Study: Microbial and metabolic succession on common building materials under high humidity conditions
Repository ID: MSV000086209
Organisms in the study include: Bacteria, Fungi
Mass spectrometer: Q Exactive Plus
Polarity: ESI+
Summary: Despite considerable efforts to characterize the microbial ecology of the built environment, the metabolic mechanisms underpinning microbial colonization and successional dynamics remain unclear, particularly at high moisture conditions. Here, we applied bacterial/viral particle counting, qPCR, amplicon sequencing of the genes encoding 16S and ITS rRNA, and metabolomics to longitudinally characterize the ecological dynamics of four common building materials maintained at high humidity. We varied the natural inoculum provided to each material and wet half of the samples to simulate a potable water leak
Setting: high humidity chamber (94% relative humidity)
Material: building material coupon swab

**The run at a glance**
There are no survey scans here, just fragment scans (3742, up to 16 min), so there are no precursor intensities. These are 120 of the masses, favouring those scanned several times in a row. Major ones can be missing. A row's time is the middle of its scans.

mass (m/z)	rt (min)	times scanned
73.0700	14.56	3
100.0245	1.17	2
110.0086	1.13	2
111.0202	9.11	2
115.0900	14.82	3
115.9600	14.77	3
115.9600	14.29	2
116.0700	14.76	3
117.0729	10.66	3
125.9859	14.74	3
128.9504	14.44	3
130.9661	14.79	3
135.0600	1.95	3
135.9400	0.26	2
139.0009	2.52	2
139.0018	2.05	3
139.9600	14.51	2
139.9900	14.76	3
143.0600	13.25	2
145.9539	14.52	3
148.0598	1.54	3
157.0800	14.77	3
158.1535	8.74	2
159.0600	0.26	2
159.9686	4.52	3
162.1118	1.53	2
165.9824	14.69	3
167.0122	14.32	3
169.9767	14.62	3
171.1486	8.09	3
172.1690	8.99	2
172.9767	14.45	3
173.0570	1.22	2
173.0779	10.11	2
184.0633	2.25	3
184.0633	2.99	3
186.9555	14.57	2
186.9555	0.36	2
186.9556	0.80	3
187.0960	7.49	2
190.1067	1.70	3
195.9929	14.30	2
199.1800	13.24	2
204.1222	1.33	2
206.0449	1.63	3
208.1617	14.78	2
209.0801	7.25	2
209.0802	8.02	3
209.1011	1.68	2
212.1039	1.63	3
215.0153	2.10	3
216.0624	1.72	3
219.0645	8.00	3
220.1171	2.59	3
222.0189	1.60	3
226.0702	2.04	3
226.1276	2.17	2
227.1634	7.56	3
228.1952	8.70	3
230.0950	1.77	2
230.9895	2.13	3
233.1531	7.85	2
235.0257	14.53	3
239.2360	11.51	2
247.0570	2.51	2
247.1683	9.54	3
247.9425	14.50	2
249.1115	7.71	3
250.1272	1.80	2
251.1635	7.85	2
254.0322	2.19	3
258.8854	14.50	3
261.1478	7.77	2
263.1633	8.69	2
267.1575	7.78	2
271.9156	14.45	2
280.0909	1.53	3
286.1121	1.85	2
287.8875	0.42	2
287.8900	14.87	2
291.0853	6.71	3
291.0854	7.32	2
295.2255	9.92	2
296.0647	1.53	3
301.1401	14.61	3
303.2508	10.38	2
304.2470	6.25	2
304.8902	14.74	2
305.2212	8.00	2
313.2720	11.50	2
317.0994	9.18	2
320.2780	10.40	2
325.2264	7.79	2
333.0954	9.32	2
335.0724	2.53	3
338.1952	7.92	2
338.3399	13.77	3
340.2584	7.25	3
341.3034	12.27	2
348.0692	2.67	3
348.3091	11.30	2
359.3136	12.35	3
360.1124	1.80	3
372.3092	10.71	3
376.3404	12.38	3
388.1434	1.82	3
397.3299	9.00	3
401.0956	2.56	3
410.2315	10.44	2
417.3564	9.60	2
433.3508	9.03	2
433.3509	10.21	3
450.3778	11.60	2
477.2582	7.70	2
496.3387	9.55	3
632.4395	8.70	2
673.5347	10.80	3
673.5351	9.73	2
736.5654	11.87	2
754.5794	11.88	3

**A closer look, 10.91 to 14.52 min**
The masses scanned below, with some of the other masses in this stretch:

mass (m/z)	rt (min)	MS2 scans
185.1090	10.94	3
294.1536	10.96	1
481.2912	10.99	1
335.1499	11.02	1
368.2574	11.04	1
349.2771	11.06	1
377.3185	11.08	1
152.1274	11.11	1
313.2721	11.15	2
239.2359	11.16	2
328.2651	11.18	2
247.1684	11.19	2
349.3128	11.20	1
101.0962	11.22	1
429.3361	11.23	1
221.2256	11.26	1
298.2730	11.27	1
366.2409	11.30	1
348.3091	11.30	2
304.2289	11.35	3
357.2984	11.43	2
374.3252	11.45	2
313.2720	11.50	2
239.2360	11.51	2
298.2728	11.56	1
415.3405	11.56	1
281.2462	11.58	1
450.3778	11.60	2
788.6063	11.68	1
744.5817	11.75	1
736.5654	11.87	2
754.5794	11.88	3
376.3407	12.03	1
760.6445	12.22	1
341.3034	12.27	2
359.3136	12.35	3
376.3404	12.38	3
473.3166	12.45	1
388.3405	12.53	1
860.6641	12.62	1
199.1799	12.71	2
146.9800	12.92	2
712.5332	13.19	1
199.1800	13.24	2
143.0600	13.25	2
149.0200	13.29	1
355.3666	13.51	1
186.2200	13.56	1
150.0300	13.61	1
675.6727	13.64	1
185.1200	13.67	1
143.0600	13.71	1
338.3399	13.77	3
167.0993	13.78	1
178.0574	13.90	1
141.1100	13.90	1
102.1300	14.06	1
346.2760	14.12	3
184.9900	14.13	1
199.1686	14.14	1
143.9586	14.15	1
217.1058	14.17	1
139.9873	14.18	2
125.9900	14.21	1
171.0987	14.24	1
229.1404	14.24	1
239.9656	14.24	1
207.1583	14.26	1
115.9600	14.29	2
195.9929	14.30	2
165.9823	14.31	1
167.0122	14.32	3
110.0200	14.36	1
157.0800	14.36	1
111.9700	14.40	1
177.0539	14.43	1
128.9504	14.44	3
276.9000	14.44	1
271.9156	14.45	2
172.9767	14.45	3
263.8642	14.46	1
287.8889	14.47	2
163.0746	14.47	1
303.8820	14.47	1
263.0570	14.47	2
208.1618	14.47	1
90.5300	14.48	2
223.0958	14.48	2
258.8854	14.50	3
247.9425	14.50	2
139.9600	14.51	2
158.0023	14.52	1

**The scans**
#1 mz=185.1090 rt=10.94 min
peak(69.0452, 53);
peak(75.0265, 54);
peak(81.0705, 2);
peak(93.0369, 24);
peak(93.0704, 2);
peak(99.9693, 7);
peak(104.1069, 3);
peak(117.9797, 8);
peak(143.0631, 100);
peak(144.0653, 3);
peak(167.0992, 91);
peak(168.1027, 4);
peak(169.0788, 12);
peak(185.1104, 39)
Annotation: Losses from the precursor: H2O to 167.0992, C3H6 to 143.0631.

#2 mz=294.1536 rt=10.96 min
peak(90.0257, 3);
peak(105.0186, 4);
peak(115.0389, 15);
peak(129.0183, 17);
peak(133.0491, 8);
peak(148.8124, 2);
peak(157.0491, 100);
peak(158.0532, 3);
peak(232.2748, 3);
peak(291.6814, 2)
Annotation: Likely Triethyl citrate, CCOC(=O)CC(O)(CC(=O)OCC)C(=O)OCC (C12H20O7, [M+NH4]+). Class: Carboxylic acids and derivatives.
Possible structures for C12H20O7 [M+NH4]+ (probability):
Triethyl citrate, CCOC(=O)CC(O)(CC(=O)OCC)C(=O)OCC (0.88)
something else (0.12)
Annotated peaks:
m/z 115.0389 C5H7O3+
m/z 129.0183 C5H5O4+
m/z 133.0491 C5H9O4+
m/z 157.0491 C7H9O4+

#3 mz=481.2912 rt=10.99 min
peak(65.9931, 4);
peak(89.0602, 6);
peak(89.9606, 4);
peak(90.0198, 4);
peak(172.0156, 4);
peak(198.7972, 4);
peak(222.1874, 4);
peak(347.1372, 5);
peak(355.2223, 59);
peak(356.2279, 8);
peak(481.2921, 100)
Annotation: Ion C28H42NaO5+, likely [M+Na]+ of C28H42O5; structure open. Class: Prenol lipids.
Annotated peaks:
m/z 355.2223 C21H32NaO3+
m/z 481.2921 C28H42NaO5+ precursor

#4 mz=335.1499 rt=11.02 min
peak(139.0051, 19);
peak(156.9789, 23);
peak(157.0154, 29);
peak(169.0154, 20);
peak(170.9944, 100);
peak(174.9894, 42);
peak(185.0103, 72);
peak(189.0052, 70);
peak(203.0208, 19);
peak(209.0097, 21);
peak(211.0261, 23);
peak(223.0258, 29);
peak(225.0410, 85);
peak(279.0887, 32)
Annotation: Reads as nickel adduct ion (NiC16H27N3O+).

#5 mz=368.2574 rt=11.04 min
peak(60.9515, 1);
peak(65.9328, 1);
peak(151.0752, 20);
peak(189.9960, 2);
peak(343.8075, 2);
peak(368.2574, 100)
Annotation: Tentative composition C24H34NO2+.
Annotated peaks:
m/z 151.0752 C9H11O2+
m/z 368.2574 C24H34NO2+ precursor

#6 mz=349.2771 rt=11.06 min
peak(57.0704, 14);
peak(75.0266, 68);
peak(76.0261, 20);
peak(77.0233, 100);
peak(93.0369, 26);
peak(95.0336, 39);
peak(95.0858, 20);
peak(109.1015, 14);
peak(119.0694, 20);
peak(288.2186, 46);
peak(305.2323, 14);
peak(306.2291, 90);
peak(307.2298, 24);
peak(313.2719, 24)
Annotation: Fragments with one fitting formula: 119.0694 C5H11O3+, 109.1015 C8H13+, 95.0858 C7H11+, 77.0233 C2H5O3+, 57.0704 C4H9+.

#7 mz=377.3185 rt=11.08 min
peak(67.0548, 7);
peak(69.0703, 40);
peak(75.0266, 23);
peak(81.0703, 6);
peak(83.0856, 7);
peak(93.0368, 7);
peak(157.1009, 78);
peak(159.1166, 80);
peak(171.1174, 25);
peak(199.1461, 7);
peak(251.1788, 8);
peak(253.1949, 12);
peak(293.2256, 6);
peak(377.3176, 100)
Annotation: Tentative composition C28H41+.
Possible structures for C28H44O2 [M+H-2H2O]+ (probability):
CC(C)C(C)C=CC(C)C1CCC2C3=CC=C4CC(O)C(O)CC4(C)C3CCC21C (0.05)
CC1=C(C=CC2=CCCC3(C)C2CCC3C(C)C=CC(C)C(C)C)CC(O)CC1O (0.05)
something else (0.90)
Annotated peaks:
m/z 67.0548 C5H7+
m/z 69.0703 C5H9+
m/z 81.0703 C6H9+
m/z 83.0856 C6H11+
m/z 157.1009 C12H13+
m/z 159.1166 C12H15+
m/z 171.1174 C13H15+
m/z 251.1788 C19H23+
m/z 253.1949 C19H25+
m/z 293.2256 C22H29+ loss of C6H12
m/z 377.3176 C28H41+ precursor

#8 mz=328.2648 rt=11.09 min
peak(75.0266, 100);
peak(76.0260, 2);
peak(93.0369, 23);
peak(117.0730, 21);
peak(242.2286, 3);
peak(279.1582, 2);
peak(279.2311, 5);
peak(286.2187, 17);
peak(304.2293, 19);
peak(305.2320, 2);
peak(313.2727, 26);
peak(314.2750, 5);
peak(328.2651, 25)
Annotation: Losses from the precursor: C3H6 to 286.2187. Candidate ion formulas, none certain: C19H38NOS+ 0.26.

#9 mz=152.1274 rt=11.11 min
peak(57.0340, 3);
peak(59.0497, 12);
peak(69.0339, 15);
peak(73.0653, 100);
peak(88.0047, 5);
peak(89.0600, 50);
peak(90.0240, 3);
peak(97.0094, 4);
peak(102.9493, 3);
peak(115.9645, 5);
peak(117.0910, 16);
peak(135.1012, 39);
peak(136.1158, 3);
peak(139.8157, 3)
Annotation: Likely 2-(2-Ethoxyethoxy)ethanol, CCOCCOCCO (C6H14O3, [M+NH4]+). Class: Organooxygen compounds.
Possible structures for C6H14O3 [M+NH4]+ (probability):
2-(2-Ethoxyethoxy)ethanol, CCOCCOCCO (0.78)
something else (0.22)
Annotated peaks:
m/z 59.0497 C3H7O+
m/z 69.0339 C4H5O+
m/z 73.0653 C4H9O+ (*CCOCC)
m/z 89.0600 C4H9O2+
m/z 117.0910 C6H13O2+ loss of H2O + NH3
m/z 135.1012 C6H15O3+ loss of NH3

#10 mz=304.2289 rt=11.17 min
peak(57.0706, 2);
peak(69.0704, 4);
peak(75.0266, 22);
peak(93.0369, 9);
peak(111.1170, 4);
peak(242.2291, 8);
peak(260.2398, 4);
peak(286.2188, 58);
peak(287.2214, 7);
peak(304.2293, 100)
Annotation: Losses from the precursor: H2O to 286.2188. Fragments with one fitting formula: 111.1170 C8H15+, 69.0704 C5H9+. Candidate ion formulas, none certain: C16H34NO2S+ 0.45.

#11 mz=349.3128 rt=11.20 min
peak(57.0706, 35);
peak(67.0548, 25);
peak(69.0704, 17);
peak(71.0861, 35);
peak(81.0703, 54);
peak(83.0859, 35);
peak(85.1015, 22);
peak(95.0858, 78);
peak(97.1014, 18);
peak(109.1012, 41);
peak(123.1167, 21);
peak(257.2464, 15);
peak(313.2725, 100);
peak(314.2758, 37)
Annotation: Likely the lipid MG 16:0 (C19H38O4, [M+NH4]+). What was isolated is the M+1 isotope of that ion.

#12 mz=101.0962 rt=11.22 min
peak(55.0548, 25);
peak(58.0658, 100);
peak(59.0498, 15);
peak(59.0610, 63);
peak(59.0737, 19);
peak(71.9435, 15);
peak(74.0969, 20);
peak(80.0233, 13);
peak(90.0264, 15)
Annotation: Tentative composition C6H13O+. This scan alone may not settle the call. Some main peaks are unassigned, so the spectrum may be mixed.

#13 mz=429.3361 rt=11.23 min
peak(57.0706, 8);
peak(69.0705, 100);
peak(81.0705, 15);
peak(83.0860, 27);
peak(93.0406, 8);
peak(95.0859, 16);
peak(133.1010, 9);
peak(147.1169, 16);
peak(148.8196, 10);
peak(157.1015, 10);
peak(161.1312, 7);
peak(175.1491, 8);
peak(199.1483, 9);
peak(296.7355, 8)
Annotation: The ion is C28H45O3+.
Annotated peaks:
m/z 57.0706 C4H9+
m/z 69.0705 C5H9+
m/z 81.0705 C6H9+
m/z 83.0860 C6H11+
m/z 95.0859 C7H11+
m/z 133.1010 C10H13+
m/z 147.1169 C11H15+
m/z 157.1015 C12H13+
m/z 199.1483 C15H19+

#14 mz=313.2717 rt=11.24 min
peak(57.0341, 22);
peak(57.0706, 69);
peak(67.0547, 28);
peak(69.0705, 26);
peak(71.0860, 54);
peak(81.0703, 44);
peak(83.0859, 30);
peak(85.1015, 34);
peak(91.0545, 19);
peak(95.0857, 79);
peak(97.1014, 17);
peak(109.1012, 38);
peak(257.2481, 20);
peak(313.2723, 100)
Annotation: The ion is C19H37O3+. Class: Glycerolipids.
Annotated peaks:
m/z 57.0341 C3H5O+
m/z 57.0706 C4H9+
m/z 67.0547 C5H7+
m/z 69.0705 C5H9+
m/z 71.0860 C5H11+
m/z 81.0703 C6H9+
m/z 83.0859 C6H11+
m/z 85.1015 C6H13+
m/z 91.0545 C7H7+
m/z 95.0857 C7H11+
m/z 97.1014 C7H13+
m/z 109.1012 C8H13+
m/z 257.2481 C16H33O2+ loss of C3H4O
m/z 313.2723 C19H37O3+ precursor

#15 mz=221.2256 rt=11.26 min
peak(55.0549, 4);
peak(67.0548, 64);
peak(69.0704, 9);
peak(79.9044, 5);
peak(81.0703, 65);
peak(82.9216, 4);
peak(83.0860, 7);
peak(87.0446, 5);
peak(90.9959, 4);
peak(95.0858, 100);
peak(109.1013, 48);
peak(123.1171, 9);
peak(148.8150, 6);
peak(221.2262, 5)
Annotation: The ion is C16H29+.
Annotated peaks:
m/z 55.0549 C4H7+
m/z 67.0548 C5H7+
m/z 69.0704 C5H9+
m/z 81.0703 C6H9+
m/z 83.0860 C6H11+
m/z 95.0858 C7H11+
m/z 109.1013 C8H13+
m/z 123.1171 C9H15+ loss of C7H14
m/z 221.2262 C16H29+ precursor

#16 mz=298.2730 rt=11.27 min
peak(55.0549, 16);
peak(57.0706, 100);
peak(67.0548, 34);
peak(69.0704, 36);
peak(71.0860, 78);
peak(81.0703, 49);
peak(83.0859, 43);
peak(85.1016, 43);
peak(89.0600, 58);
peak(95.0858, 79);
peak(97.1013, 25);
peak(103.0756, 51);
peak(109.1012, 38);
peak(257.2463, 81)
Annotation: The ion is C18H36NO2+.
Annotated peaks:
m/z 55.0549 C4H7+
m/z 57.0706 C4H9+
m/z 67.0548 C5H7+
m/z 69.0704 C5H9+
m/z 71.0860 C5H11+
m/z 81.0703 C6H9+
m/z 83.0859 C6H11+
m/z 85.1016 C6H13+
m/z 95.0858 C7H11+
m/z 97.1013 C7H13+
m/z 103.0756 C5H11O2+
m/z 109.1012 C8H13+
m/z 257.2463 C16H33O2+ loss of C2H3N

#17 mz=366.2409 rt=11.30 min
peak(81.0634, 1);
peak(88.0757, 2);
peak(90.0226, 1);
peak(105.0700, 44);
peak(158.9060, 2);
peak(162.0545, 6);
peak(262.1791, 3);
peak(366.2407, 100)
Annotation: Tentative composition C24H32NO2+.
Annotated peaks:
m/z 88.0757 C4H10NO+
m/z 105.0700 C8H9+
m/z 162.0545 C9H8NO2+
m/z 262.1791 C16H24NO2+
m/z 366.2407 C24H32NO2+ precursor

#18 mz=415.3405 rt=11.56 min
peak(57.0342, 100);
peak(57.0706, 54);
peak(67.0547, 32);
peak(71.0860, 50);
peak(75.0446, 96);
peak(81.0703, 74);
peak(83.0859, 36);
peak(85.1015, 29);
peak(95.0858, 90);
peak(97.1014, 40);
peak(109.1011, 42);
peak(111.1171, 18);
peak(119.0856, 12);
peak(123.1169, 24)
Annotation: Ion C24H47O5+, likely [M+H]+ of C24H46O5; structure open. Class: Glycerolipids.
Possible structures for C24H48O6 [M+H-H2O]+ (probability):
3-(2,3-Dihydroxypropoxy)-2-hydroxypropyl stearate, CCCCCCCCCCCCCCCCCC(=O)OCC(O)COCC(O)CO (0.11)
[2-(2,3-dihydroxypropoxy)-3-hydroxypropyl] octadecanoate, CCCCCCCCCCCCCCCCCC(=O)OCC(CO)OCC(O)CO (0.03)
something else (0.86)
Annotated peaks:
m/z 57.0342 C3H5O+
m/z 57.0706 C4H9+
m/z 67.0547 C5H7+
m/z 71.0860 C5H11+
m/z 75.0446 C3H7O2+
m/z 81.0703 C6H9+
m/z 83.0859 C6H11+
m/z 85.1015 C6H13+
m/z 95.0858 C7H11+
m/z 97.1014 C7H13+
m/z 109.1011 C8H13+
m/z 111.1171 C8H15+
m/z 119.0856 C9H11+
m/z 123.1169 C9H15+

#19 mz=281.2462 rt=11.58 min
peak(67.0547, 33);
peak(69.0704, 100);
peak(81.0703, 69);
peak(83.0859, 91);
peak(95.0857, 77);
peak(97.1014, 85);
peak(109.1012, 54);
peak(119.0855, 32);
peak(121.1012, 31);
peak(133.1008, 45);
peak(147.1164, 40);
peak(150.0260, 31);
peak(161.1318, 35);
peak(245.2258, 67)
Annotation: The ion is C18H33O2+. Class: Fatty Acyls.
Annotated peaks:
m/z 67.0547 C5H7+
m/z 69.0704 C5H9+
m/z 81.0703 C6H9+
m/z 83.0859 C6H11+
m/z 95.0857 C7H11+
m/z 97.1014 C7H13+
m/z 109.1012 C8H13+
m/z 119.0855 C9H11+
m/z 121.1012 C9H13+
m/z 133.1008 C10H13+
m/z 147.1164 C11H15+
m/z 245.2258 C18H29+ loss of 2 H2O

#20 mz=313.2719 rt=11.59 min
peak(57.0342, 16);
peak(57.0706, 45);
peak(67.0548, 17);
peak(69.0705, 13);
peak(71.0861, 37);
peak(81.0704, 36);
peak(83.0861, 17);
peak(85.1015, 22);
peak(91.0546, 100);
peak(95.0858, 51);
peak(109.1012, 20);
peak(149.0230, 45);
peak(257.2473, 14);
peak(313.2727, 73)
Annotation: The ion is C19H37O3+.
Annotated peaks:
m/z 57.0342 C3H5O+
m/z 57.0706 C4H9+
m/z 67.0548 C5H7+
m/z 69.0705 C5H9+
m/z 71.0861 C5H11+
m/z 81.0704 C6H9+
m/z 83.0861 C6H11+
m/z 85.1015 C6H13+
m/z 91.0546 C7H7+
m/z 95.0858 C7H11+
m/z 109.1012 C8H13+
m/z 257.2473 C16H33O2+ loss of C3H4O
m/z 313.2727 C19H37O3+ precursor

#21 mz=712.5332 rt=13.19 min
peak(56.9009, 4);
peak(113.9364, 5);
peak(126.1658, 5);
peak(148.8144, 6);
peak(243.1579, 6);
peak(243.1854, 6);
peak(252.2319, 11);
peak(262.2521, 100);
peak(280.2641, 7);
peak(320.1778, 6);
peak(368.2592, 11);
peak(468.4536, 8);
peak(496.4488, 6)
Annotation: A weak lead: HexCer 34:3;O3, C40H73NO9, [M+H]+.
Annotated peaks:
m/z 243.1579 C13H23O4+
m/z 252.2319 C16H30NO+
m/z 262.2521 C18H32N+
m/z 280.2641 C18H34NO+
m/z 368.2592 C24H34NO2+

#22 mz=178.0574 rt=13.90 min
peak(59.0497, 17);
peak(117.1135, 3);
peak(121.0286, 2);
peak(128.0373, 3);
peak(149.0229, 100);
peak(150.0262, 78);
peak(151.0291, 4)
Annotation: Losses from the precursor: C2H4 to 150.0262. Fragments with one fitting formula: 59.0497 C3H7O+.

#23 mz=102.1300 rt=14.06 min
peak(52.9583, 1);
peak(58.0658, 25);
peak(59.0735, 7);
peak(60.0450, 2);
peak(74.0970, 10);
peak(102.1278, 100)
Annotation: Ion C6H16N+, likely [M+H]+ of C6H15N; structure open. Class: Organonitrogen compounds.
Possible structures for C6H15N [M+H]+ (probability):
Triethylamine, CCN(CC)CC (0.32)
hexylamine, CCCCCCN (0.23)
something else (0.45)
Annotated peaks:
m/z 58.0658 C3H8N+ loss of C3H8
m/z 74.0970 C4H12N+ loss of C2H4
m/z 102.1278 C6H16N+ precursor

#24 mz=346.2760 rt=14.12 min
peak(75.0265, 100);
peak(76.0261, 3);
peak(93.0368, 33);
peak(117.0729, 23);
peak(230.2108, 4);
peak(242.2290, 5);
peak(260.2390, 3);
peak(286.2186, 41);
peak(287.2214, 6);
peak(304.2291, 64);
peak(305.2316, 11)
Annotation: Losses from the precursor: C3H6 to 304.2291. Candidate ion formulas, none certain: C19H40NO2S+ 0.22.

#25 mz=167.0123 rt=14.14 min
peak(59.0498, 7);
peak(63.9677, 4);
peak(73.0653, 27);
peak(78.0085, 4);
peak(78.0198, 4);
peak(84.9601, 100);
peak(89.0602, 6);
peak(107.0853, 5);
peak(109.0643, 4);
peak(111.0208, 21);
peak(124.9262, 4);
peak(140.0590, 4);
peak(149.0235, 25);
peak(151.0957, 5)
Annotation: Likely inorganic or metal-containing ion. This scan alone may not settle the call.

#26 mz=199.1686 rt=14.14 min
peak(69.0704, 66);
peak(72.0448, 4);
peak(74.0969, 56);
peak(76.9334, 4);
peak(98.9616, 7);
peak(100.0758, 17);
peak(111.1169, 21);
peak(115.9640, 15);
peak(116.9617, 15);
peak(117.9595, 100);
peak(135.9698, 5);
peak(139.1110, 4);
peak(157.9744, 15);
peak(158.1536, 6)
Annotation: The ion is C12H23O2+. Some main peaks are unassigned, so the spectrum may be mixed.

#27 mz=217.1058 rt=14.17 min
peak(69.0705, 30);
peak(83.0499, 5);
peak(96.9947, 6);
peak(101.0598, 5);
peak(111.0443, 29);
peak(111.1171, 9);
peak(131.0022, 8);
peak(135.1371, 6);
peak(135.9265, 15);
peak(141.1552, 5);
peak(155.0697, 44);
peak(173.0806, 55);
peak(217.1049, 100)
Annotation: Candidate ion formulas, none certain: C10H17O5+ 0.80. The first would be C10H16O5 as [M+H]+. Under C10H17O5+: fragments: 173.0806 C8H13O4+, 155.0697 C8H11O3+, 111.1171 C8H15+, 111.0443 C6H7O2+, 101.0598 C5H9O2+, 83.0499 C5H7O+, 69.0705 C5H9+. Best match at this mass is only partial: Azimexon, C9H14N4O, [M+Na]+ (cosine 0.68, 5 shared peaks).

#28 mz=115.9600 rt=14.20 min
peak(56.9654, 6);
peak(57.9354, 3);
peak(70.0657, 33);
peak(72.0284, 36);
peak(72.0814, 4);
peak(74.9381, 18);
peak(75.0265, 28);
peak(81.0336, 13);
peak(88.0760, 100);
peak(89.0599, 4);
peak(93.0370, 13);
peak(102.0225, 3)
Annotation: No annotation.

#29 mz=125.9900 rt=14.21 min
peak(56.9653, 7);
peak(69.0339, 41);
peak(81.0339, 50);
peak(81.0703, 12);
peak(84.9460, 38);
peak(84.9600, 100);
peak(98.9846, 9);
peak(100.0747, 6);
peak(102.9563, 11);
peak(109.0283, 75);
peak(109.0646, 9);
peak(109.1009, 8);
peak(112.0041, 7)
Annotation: Likely inorganic or metal-containing ion. This scan alone may not settle the call.

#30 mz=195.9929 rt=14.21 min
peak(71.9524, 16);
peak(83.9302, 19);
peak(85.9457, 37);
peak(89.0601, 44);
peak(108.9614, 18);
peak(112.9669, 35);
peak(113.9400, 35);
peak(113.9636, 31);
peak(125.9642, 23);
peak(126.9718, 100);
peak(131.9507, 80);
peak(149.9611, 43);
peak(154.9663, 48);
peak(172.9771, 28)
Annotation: Likely inorganic or metal-containing ion.

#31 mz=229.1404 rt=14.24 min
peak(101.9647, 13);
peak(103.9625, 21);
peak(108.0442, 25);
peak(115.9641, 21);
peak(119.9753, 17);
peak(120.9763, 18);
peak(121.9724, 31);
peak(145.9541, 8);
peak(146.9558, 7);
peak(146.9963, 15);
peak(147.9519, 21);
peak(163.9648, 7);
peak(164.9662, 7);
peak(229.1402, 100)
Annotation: Likely inorganic or metal-containing ion.

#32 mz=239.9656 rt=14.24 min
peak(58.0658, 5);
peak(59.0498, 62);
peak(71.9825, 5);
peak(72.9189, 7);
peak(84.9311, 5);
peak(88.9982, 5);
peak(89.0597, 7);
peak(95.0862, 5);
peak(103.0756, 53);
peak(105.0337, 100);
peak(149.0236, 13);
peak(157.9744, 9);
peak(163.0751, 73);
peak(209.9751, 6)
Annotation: Unknown.

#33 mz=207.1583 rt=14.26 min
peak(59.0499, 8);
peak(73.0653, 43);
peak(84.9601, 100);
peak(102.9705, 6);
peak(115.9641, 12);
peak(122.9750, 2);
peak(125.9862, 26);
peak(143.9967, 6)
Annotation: Ion C10H23O4+, likely [M+H]+ of C10H22O4; structure open. Some main peaks are unassigned, so the spectrum may be mixed.

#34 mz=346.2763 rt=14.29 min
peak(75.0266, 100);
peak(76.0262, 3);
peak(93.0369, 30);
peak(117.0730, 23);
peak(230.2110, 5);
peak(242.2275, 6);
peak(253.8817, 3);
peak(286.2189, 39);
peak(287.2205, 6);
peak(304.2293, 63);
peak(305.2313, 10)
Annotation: Losses from the precursor: C3H6 to 304.2293. Candidate ion formulas, none certain: C19H40NO2S+ 0.21.

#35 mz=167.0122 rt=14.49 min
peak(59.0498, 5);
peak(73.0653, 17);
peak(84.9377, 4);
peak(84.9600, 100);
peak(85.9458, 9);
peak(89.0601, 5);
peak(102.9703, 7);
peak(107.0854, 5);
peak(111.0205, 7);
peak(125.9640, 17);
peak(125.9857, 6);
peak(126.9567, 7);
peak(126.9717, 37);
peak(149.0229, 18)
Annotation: Fragments with one fitting formula: 59.0498 C3H7O+.

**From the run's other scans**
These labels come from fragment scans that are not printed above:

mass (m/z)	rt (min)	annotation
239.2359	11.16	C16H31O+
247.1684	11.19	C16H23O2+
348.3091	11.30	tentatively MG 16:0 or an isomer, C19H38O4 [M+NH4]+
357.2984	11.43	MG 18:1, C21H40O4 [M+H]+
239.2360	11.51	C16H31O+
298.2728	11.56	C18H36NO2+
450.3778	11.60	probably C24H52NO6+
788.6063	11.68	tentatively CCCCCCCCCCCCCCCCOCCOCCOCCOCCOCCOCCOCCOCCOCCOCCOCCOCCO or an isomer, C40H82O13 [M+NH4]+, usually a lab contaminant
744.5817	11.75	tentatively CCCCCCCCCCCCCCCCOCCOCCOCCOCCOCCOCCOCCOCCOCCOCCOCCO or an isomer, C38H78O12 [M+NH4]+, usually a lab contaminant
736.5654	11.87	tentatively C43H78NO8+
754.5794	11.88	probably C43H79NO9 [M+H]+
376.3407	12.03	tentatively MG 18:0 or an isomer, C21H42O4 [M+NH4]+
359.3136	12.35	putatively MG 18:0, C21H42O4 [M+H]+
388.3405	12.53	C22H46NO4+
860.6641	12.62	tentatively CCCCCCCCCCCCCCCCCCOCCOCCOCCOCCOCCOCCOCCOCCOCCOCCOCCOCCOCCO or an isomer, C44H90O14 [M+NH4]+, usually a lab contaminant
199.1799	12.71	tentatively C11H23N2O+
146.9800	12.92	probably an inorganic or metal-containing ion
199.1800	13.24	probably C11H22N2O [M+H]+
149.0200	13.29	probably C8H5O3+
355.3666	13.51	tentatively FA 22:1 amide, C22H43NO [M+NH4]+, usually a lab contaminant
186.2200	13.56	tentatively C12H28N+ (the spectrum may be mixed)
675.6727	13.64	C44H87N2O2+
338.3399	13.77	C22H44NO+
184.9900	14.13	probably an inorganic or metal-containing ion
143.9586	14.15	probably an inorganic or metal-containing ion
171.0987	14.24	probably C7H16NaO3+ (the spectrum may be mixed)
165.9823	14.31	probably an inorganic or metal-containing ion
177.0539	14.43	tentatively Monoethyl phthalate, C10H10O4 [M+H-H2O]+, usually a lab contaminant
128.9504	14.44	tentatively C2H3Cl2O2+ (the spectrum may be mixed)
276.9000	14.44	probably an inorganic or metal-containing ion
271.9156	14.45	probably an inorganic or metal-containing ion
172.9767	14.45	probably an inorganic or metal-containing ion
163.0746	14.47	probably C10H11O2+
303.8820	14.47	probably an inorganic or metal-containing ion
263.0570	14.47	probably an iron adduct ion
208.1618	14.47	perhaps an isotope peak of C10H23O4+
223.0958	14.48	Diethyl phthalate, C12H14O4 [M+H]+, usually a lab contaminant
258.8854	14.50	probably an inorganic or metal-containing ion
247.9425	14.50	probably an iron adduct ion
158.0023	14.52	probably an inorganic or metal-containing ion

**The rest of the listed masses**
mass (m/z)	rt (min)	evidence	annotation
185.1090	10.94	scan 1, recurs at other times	unknown (perhaps background, or a peak's tail)
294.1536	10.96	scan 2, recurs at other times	likely Triethyl citrate, C12H20O7 [M+NH4]+, usually a lab contaminant (perhaps background, or a peak's tail)
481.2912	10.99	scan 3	probably C28H42O5 [M+Na]+
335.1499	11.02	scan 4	probably a nickel adduct ion
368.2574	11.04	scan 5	tentatively C24H34NO2+
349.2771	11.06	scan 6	unknown
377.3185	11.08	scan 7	tentatively C28H41+
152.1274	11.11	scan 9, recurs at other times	likely 2-(2-Ethoxyethoxy)ethanol, C6H14O3 [M+NH4]+, usually a lab contaminant (perhaps background, or a peak's tail)
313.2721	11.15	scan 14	C19H37O3+
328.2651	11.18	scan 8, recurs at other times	unknown (perhaps background, or a peak's tail)
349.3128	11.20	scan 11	perhaps an isotope peak of C19H42NO4+
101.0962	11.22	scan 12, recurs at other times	tentatively C6H13O+ (the spectrum may be mixed) (perhaps background, or a peak's tail)
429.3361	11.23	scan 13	C28H45O3+
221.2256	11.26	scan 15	C16H29+
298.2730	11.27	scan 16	C18H36NO2+
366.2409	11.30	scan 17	tentatively C24H32NO2+
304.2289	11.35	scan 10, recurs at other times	unknown (perhaps background, or a peak's tail)
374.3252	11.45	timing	probably [M+NH4]+ of the molecule that gives 357.2984 (MG 18:1)
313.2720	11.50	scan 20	C19H37O3+
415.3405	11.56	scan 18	probably C24H46O5 [M+H]+
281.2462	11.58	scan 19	C18H33O2+
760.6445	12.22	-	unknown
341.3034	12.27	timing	probably [M+H-H2O]+ of the molecule that gives 359.3136 (putatively MG 18:0)
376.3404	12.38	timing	probably [M+NH4]+ of the molecule that gives 359.3136 (putatively MG 18:0)
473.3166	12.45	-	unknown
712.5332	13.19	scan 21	tentatively HexCer 34:3;O3, C40H73NO9 [M+H]+
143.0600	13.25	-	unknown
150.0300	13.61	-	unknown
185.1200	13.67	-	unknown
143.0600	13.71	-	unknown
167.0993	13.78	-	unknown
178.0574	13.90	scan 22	unknown
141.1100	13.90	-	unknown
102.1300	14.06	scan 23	probably C6H15N [M+H]+
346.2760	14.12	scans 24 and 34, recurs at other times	unknown (perhaps background, or a peak's tail)
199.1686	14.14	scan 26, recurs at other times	probably C12H23O2+ (the spectrum may be mixed) (perhaps background, or a peak's tail)
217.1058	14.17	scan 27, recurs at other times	unknown (perhaps background, or a peak's tail)
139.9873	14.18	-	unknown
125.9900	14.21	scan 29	probably an inorganic or metal-containing ion
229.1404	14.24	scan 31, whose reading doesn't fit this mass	unknown
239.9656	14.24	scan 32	unknown
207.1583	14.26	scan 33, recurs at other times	probably C10H22O4 [M+H]+ (the spectrum may be mixed) (perhaps background, or a peak's tail)
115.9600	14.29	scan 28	unknown
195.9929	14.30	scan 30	probably an inorganic or metal-containing ion
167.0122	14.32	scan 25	probably an inorganic or metal-containing ion
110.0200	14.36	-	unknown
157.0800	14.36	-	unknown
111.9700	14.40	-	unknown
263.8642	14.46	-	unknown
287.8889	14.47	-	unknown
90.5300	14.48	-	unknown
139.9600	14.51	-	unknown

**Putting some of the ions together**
- At 11.43 min, 2 masses probably come from one molecule, MG 18:1 (C21H40O4): 357.2984 [M+H]+ and 374.3252 [M+NH4]+.
- At 12.35 min, 3 masses probably come from one molecule, putatively MG 18:0 (C21H42O4): 359.3136 [M+H]+, 376.3404 [M+NH4]+ and 341.3034 [M+H-H2O]+.